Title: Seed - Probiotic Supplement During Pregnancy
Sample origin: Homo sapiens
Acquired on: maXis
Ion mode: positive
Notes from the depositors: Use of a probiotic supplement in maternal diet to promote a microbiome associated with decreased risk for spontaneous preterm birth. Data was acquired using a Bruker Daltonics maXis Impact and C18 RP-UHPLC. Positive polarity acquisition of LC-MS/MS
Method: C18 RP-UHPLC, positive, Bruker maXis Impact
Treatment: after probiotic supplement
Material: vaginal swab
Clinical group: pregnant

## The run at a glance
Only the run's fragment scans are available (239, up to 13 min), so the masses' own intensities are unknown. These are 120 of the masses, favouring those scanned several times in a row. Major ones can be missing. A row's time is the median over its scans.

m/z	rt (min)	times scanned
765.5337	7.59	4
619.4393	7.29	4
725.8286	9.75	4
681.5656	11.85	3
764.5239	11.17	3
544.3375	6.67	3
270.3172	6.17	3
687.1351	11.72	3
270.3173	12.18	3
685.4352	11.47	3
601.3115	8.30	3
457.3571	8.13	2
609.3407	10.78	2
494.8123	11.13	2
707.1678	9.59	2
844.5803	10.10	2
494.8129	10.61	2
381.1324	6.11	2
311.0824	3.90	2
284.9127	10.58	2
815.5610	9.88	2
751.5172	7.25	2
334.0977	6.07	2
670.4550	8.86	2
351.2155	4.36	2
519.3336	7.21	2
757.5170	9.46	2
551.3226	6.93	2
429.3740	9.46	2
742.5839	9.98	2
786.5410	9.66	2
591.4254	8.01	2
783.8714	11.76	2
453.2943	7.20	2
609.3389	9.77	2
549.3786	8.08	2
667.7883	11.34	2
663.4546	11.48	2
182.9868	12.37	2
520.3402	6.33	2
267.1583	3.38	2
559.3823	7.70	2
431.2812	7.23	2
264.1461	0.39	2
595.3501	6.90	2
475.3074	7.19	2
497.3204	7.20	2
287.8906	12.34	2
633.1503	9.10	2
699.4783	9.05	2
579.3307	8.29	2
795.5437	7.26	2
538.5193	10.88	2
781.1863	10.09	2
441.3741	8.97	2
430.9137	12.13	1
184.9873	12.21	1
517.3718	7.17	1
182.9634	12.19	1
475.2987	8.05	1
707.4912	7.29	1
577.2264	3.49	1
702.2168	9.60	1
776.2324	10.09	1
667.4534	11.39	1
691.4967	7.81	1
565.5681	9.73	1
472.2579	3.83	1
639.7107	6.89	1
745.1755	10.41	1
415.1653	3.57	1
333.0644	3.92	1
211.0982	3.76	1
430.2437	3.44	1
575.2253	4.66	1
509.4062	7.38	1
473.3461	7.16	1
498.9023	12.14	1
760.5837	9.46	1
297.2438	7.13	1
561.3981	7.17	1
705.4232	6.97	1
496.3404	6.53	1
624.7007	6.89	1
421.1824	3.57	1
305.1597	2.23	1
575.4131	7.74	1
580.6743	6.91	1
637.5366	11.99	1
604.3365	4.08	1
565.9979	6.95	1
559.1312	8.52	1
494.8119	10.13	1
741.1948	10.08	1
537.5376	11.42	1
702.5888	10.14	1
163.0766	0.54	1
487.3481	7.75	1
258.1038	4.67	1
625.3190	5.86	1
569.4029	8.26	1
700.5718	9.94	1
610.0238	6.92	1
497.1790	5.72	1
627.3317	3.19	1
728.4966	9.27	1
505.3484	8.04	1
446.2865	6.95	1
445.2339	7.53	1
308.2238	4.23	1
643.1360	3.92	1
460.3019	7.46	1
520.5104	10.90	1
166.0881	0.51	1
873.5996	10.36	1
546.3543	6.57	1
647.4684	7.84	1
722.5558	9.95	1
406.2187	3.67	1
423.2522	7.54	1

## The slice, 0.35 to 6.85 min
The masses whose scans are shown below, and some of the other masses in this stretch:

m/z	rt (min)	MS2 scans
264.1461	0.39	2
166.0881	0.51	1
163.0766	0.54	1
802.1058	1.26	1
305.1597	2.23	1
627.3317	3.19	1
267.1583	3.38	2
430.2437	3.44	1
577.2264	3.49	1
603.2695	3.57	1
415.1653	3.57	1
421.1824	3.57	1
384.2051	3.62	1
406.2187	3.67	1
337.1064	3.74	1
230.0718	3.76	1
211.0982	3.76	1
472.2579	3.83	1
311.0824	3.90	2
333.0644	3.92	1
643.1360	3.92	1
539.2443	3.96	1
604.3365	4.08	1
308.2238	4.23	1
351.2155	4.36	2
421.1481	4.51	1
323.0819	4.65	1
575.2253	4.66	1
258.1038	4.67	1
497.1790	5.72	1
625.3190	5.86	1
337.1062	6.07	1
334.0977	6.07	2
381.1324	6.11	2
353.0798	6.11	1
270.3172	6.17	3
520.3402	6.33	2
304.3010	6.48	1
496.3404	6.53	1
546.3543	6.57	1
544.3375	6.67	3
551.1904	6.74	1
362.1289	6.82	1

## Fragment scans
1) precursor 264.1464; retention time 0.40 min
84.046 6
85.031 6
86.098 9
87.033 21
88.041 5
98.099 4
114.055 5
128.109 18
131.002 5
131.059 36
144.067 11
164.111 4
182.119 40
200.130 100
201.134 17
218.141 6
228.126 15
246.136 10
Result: Likely formula C11H21NO6 ([M+H]+, ion C11H22NO6+). Estimated probability 0.98.
Fragment ions: 84.046 C4H6NO+ | 85.031 C4H5O2+ | 86.098 C5H12N+ | 88.041 C3H6NO2+ | 114.055 C5H8NO2+ | 128.109 C7H14NO+ | 144.067 C6H10NO3+ | 182.119 C10H16NO2+ | 200.130 C10H18NO3+ (loss of CH2O2 + H2O) | 218.141 C10H20NO4+ (loss of CH2O2) | 228.126 C11H18NO4+ (loss of 2 H2O) | 246.136 C11H20NO5+ (loss of H2O)
Candidates for C11H21NO6 [M+H]+, with the chance of each: CC(C)CC(NCC(=O)C(O)C(O)CO)C(=O)O: 0.19 | CC(C)CC(NCC1(O)OCC(O)C1O)C(=O)O (in silico): 0.16 | none of these: 0.65

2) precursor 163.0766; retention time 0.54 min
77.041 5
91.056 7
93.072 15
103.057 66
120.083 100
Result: Ion formula C10H11O2+; adduct and structure open. Much of the strong signal is not assigned to this ion.

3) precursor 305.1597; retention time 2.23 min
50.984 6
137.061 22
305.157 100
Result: [M+Na]+ of C12H26O7; best candidate, uncertain: Hexaethylene glycol, OCCOCCOCCOCCOCCOCCO. Another ion of the same compound would help confirm this. Estimated probability 0.65.
Fragment ions: 137.061 C8H9O2+ | 305.157 precursor

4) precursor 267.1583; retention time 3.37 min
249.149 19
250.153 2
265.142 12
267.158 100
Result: Tentatively Brassylic acid, O=C(O)CCCCCCCCCCCC(=O)O or a related isomer (C13H24O4, [M+Na]+). Estimated probability 0.54.
Fragment ions: 249.149 C13H22NaO3+ (loss of H2O) | 267.158 precursor
Candidates for C13H24O4 [M+Na]+, with the chance of each: Brassylic acid, O=C(O)CCCCCCCCCCCC(=O)O: 0.41 | 7-Megastigmene-3,5,6,9-tetraol, CC(O)C=CC1(O)C(C)(C)CC(O)CC1(C)O: 0.03 | none of these: 0.56

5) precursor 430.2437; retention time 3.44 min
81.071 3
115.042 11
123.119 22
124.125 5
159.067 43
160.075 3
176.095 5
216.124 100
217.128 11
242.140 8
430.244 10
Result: [M+H]+ of C21H35NO8, probably COC(=O)CCC(=O)OCCN1C(C)(C)CC(OC(=O)CCC(=O)OC)CC1(C)C. Estimated probability 0.78. Likely class: Carboxylic acids and derivatives.
Fragment ions: 123.119 C9H15+ | 159.067 C7H11O4+ | 176.095 C7H14NO4+ | 216.124 C10H18NO4+ | 242.140 C12H20NO4+ | 430.244 precursor
Candidates for C21H35NO8 [M+H]+, with the chance of each: COC(=O)CCC(=O)OCCN1C(C)(C)CC(OC(=O)CCC(=O)OC)CC1(C)C: 0.78 | none of these: 0.22

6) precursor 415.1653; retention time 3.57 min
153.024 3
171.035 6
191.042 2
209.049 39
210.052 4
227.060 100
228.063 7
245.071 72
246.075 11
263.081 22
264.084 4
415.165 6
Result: Reads as metal adduct ion. A better scan would help confirm this. Estimated probability 0.76.

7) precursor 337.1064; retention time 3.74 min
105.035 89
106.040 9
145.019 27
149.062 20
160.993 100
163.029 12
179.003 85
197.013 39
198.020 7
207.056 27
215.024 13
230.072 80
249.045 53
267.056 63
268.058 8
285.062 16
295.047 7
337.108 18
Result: Formula candidates: C12H21N2O7S+ 0.20. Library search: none.

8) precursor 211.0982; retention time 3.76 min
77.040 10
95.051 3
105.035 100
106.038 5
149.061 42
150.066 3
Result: [M+H]+ of C11H14O4, probably 2-(2-Hydroxyethoxy)ethyl benzoate, O=C(OCCOCCO)c1ccccc1. Estimated probability 0.75. Likely class: Benzene and substituted derivatives.
Fragment ions: 77.040 C6H5+ phenyl | 105.035 C7H5O+ benzoyl | 149.061 C9H9O2+ (loss of C2H6O2)
Candidates for C11H14O4 [M+H]+, with the chance of each: 2-(2-Hydroxyethoxy)ethyl benzoate, O=C(OCCOCCO)c1ccccc1: 0.75 | none of these: 0.25

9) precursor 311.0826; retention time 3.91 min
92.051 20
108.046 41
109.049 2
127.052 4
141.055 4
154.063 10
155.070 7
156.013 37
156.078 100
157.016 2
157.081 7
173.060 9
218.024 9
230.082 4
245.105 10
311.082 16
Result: [M+H]+ of C12H14N4O4S, probably Sulfadimethoxine, COc1cc(NS(=O)(=O)c2ccc(N)cc2)nc(OC)n1. Estimated probability 0.79. Likely class: Benzene and substituted derivatives.
Fragment ions: 92.051 C6H6N+ | 108.046 C6H6NO+ | 127.052 C5H7N2O2+ | 141.055 C7H9O3+ | 154.063 C6H8N3O2+ | 156.013 C6H6NO2S+ | 156.078 C6H10N3O2+ | 218.024 C6H8N3O4S+ (loss of C6H7N) | 245.105 C12H13N4O2+ (loss of H2O2S) | 311.082 precursor
Candidates for C12H14N4O4S [M+H]+, with the chance of each: Sulfadimethoxine, COc1cc(NS(=O)(=O)c2ccc(N)cc2)nc(OC)n1: 0.79 | sulphamoprine, COc1cc(OC)nc(NS(=O)(=O)c2ccc(N)cc2)n1: 0.09 | Sulfadoxine, COc1ncnc(NS(=O)(=O)c2ccc(N)cc2)c1OC: 0.05 | none of these: 0.07

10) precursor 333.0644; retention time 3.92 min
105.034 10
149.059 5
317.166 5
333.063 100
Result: Elutes with scan 9, and the two masses fit one molecule, C12H14N4O4S, as [M+H]+ there and [M+Na]+ here. [M+Na]+ of C12H14N4O4S; best candidate, uncertain: Sulfadimethoxine, COc1cc(NS(=O)(=O)c2ccc(N)cc2)nc(OC)n1. Another ion of the same compound would help confirm this. Estimated probability 0.55.
Fragment ions: 105.034 C7H5O+ | 149.059 C7H10NaO2+ | 333.063 precursor

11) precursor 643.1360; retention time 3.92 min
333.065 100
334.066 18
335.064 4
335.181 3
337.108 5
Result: Elutes with scan 9, and the two masses fit one molecule, C12H14N4O4S, as [M+H]+ there and [2M+Na]+ here. That would make the ion C24H28N8NaO8S2+.

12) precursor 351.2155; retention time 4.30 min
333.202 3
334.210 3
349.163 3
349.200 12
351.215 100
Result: Tentative composition C18H32NaO5+. A better scan would help confirm this.

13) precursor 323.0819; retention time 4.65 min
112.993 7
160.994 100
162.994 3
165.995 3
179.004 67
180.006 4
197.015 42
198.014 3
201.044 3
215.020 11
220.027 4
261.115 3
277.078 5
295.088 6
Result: Reads as metal adduct ion. Estimated probability 0.71.

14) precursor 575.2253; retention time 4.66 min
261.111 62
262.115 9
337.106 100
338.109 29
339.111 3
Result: Tentative composition C31H36NaO9+. Estimated probability 0.60.

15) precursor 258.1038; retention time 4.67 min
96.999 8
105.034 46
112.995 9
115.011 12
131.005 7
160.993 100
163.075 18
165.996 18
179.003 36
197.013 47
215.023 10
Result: Reads as metal adduct ion. Estimated probability 0.55.

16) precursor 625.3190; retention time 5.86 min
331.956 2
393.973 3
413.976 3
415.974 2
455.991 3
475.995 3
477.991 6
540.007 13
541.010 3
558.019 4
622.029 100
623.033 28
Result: Ion formula C30H50NaO12+; adduct and structure open. Another ion of the same compound would help confirm this. Much of the strong signal is not assigned to this ion.

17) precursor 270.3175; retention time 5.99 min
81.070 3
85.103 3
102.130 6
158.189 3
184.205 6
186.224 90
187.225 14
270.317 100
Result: Ion formula C18H40N+; adduct and structure open. Estimated probability 1.00. Likely class: Organonitrogen compounds.
Fragment ions: 102.130 C6H16N+ | 184.205 C12H26N+ (loss of C6H14) | 186.224 C12H28N+ (loss of C6H12) | 270.317 precursor

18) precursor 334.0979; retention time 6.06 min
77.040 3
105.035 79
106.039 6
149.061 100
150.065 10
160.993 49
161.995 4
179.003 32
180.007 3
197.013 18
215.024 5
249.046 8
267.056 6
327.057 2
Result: No confident formula. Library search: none.

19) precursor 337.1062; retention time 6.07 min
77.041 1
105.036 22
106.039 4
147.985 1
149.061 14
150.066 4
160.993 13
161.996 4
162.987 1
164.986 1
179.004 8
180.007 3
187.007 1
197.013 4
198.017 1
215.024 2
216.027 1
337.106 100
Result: [M+Na]+ of C18H18O5, probably Diethylene glycol dibenzoate, O=C(OCCOCCOC(=O)c1ccccc1)c1ccccc1. Estimated probability 0.86. Likely class: Benzene and substituted derivatives.
Fragment ions: 77.041 C6H5+ phenyl | 105.036 C7H5O+ benzoyl | 149.061 C9H9O2+ | 337.106 precursor
Candidates for C18H18O5 [M+Na]+, with the chance of each: Diethylene glycol dibenzoate, O=C(OCCOCCOC(=O)c1ccccc1)c1ccccc1: 0.86 | none of these: 0.14

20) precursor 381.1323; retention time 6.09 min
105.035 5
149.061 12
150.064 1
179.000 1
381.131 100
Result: Triethylene glycol dibenzoate, O=C(OCCOCCOCCOC(=O)c1ccccc1)c1ccccc1; C20H22O6, [M+Na]+. No standard was run. Estimated probability 0.91. Likely class: Benzene and substituted derivatives.
Fragment ions: 105.035 C7H5O+ benzoyl | 149.061 C9H9O2+ | 381.131 precursor
Candidates for C20H22O6 [M+Na]+, with the chance of each: Triethylene glycol dibenzoate, O=C(OCCOCCOCCOC(=O)c1ccccc1)c1ccccc1: 0.91 | none of these: 0.09

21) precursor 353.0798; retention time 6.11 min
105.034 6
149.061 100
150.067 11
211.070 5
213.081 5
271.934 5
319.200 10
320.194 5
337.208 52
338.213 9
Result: Appears at about the same time as scan 19, and together they fit one molecule, C18H18O5, as [M+Na]+ there and [M+K]+ here. [M+K]+ of C18H18O5, probably Diethylene glycol dibenzoate, O=C(OCCOCCOC(=O)c1ccccc1)c1ccccc1. Estimated probability 0.80.
Fragment ions: 105.034 C7H5O+ benzoyl | 149.061 C9H9O2+
Candidates for C18H18O5 [M+K]+, with the chance of each: Diethylene glycol dibenzoate, O=C(OCCOCCOC(=O)c1ccccc1)c1ccccc1: 0.80 | none of these: 0.20

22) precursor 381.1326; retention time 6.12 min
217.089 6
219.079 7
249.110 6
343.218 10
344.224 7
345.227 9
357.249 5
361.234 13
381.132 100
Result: Ion formula C20H22NaO6+; adduct and structure open. A better scan would help confirm this.

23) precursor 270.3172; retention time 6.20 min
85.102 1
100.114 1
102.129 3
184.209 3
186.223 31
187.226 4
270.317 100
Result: Ion formula C18H40N+; adduct and structure open. Estimated probability 1.00. Likely class: Organonitrogen compounds.
Fragment ions: 102.129 C6H16N+ | 184.209 C12H26N+ (loss of C6H14) | 186.223 C12H28N+ (loss of C6H12) | 270.317 precursor

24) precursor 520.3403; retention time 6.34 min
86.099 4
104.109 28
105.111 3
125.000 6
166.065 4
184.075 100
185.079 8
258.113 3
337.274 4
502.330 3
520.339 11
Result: Level 3: LPC 18:2 | C26H50NO7P | [M+H]+.
Fragment ions: 104.109 C5H14NO+ | 125.000 C2H6O4P+ | 337.274 C21H37O3+ | 520.339 precursor

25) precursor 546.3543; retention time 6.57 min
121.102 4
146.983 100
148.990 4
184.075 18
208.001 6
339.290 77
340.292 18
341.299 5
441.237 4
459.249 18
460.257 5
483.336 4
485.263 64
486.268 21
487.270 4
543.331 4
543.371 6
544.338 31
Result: Ion formula C28H53NO7P+; adduct and structure open.

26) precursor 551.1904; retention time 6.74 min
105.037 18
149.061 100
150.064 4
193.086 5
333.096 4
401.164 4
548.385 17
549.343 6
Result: Likely formula C30H30O10 ([M+H]+, ion C30H31O10+). A better scan would help confirm this. Estimated probability 0.77.
Fragment ions: 149.061 C9H9O2+ | 193.086 C11H13O3+ | 333.096 C17H17O7+
Candidates for C30H30O10 [M+H]+, with the chance of each: O=C(OCCOCCOC(=O)c1ccccc1C(=O)OCCOCCOC(=O)c1ccccc1)c1ccccc1 (in silico): 0.14 | none of these: 0.86

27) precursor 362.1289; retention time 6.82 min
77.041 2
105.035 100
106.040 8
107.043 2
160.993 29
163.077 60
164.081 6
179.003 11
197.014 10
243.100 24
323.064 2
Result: No confident formula. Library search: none.

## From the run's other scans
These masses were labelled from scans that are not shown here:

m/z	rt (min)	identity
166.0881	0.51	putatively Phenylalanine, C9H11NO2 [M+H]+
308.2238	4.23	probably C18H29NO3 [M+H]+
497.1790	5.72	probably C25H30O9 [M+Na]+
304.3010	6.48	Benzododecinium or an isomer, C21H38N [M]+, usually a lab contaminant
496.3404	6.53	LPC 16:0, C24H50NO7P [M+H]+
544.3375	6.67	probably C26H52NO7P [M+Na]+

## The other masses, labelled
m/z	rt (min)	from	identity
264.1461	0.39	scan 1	probably C11H21NO6 [M+H]+
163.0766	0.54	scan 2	probably C10H11O2+ (the spectrum may be mixed)
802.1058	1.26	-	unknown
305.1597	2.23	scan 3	tentatively Hexaethylene glycol, C12H26O7 [M+Na]+, usually a lab contaminant
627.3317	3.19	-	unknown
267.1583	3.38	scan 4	tentatively Brassylic acid or an isomer, C13H24O4 [M+Na]+, usually a lab contaminant
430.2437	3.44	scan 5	likely COC(=O)CCC(=O)OCCN1C(C)(C)CC(OC(=O)CCC(=O)OC)CC1(C)C, C21H35NO8 [M+H]+, usually a lab contaminant
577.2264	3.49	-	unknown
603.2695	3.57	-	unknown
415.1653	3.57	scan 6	probably a metal adduct ion
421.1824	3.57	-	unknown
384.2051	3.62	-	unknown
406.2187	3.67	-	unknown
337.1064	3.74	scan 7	unknown
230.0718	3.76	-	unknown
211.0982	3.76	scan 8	likely 2-(2-Hydroxyethoxy)ethyl benzoate, C11H14O4 [M+H]+, usually a lab contaminant
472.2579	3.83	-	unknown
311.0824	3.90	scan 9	likely Sulfadimethoxine, C12H14N4O4S [M+H]+, often an added standard
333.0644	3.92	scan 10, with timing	probably [M+Na]+ of the molecule that gives 311.0824 (likely Sulfadimethoxine), often an added standard
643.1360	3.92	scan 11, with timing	probably [2M+Na]+ of the molecule that gives 311.0824 (likely Sulfadimethoxine), often an added standard
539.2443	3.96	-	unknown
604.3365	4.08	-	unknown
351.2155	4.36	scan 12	tentatively C18H32NaO5+
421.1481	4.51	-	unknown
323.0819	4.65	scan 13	probably a metal adduct ion
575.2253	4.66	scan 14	tentatively C31H36NaO9+
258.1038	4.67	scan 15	probably a metal adduct ion
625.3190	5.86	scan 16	probably C30H50NaO12+ (the spectrum may be mixed)
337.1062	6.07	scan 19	likely Diethylene glycol dibenzoate, C18H18O5 [M+Na]+, usually a lab contaminant
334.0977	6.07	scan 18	unknown
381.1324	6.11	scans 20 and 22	Triethylene glycol dibenzoate, C20H22O6 [M+Na]+, usually a lab contaminant
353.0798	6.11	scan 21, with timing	probably [M+K]+ of the molecule that gives 337.1062 (likely Diethylene glycol dibenzoate), usually a lab contaminant
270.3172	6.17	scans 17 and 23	C18H40N+
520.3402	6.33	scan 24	LPC 18:2, C26H50NO7P [M+H]+
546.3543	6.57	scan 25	probably C28H53NO7P+
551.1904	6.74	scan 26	probably C30H30O10 [M+H]+
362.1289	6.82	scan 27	unknown

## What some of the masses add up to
- At 3.90 min, 3 masses probably come from one molecule, likely Sulfadimethoxine (C12H14N4O4S), often an added standard: 311.0824 [M+H]+, 333.0644 [M+Na]+ and 643.1360 [2M+Na]+.
- At 6.07 min, 2 masses probably come from one molecule, likely Diethylene glycol dibenzoate (C18H18O5), usually a lab contaminant: 337.1062 [M+Na]+ and 353.0798 [M+K]+.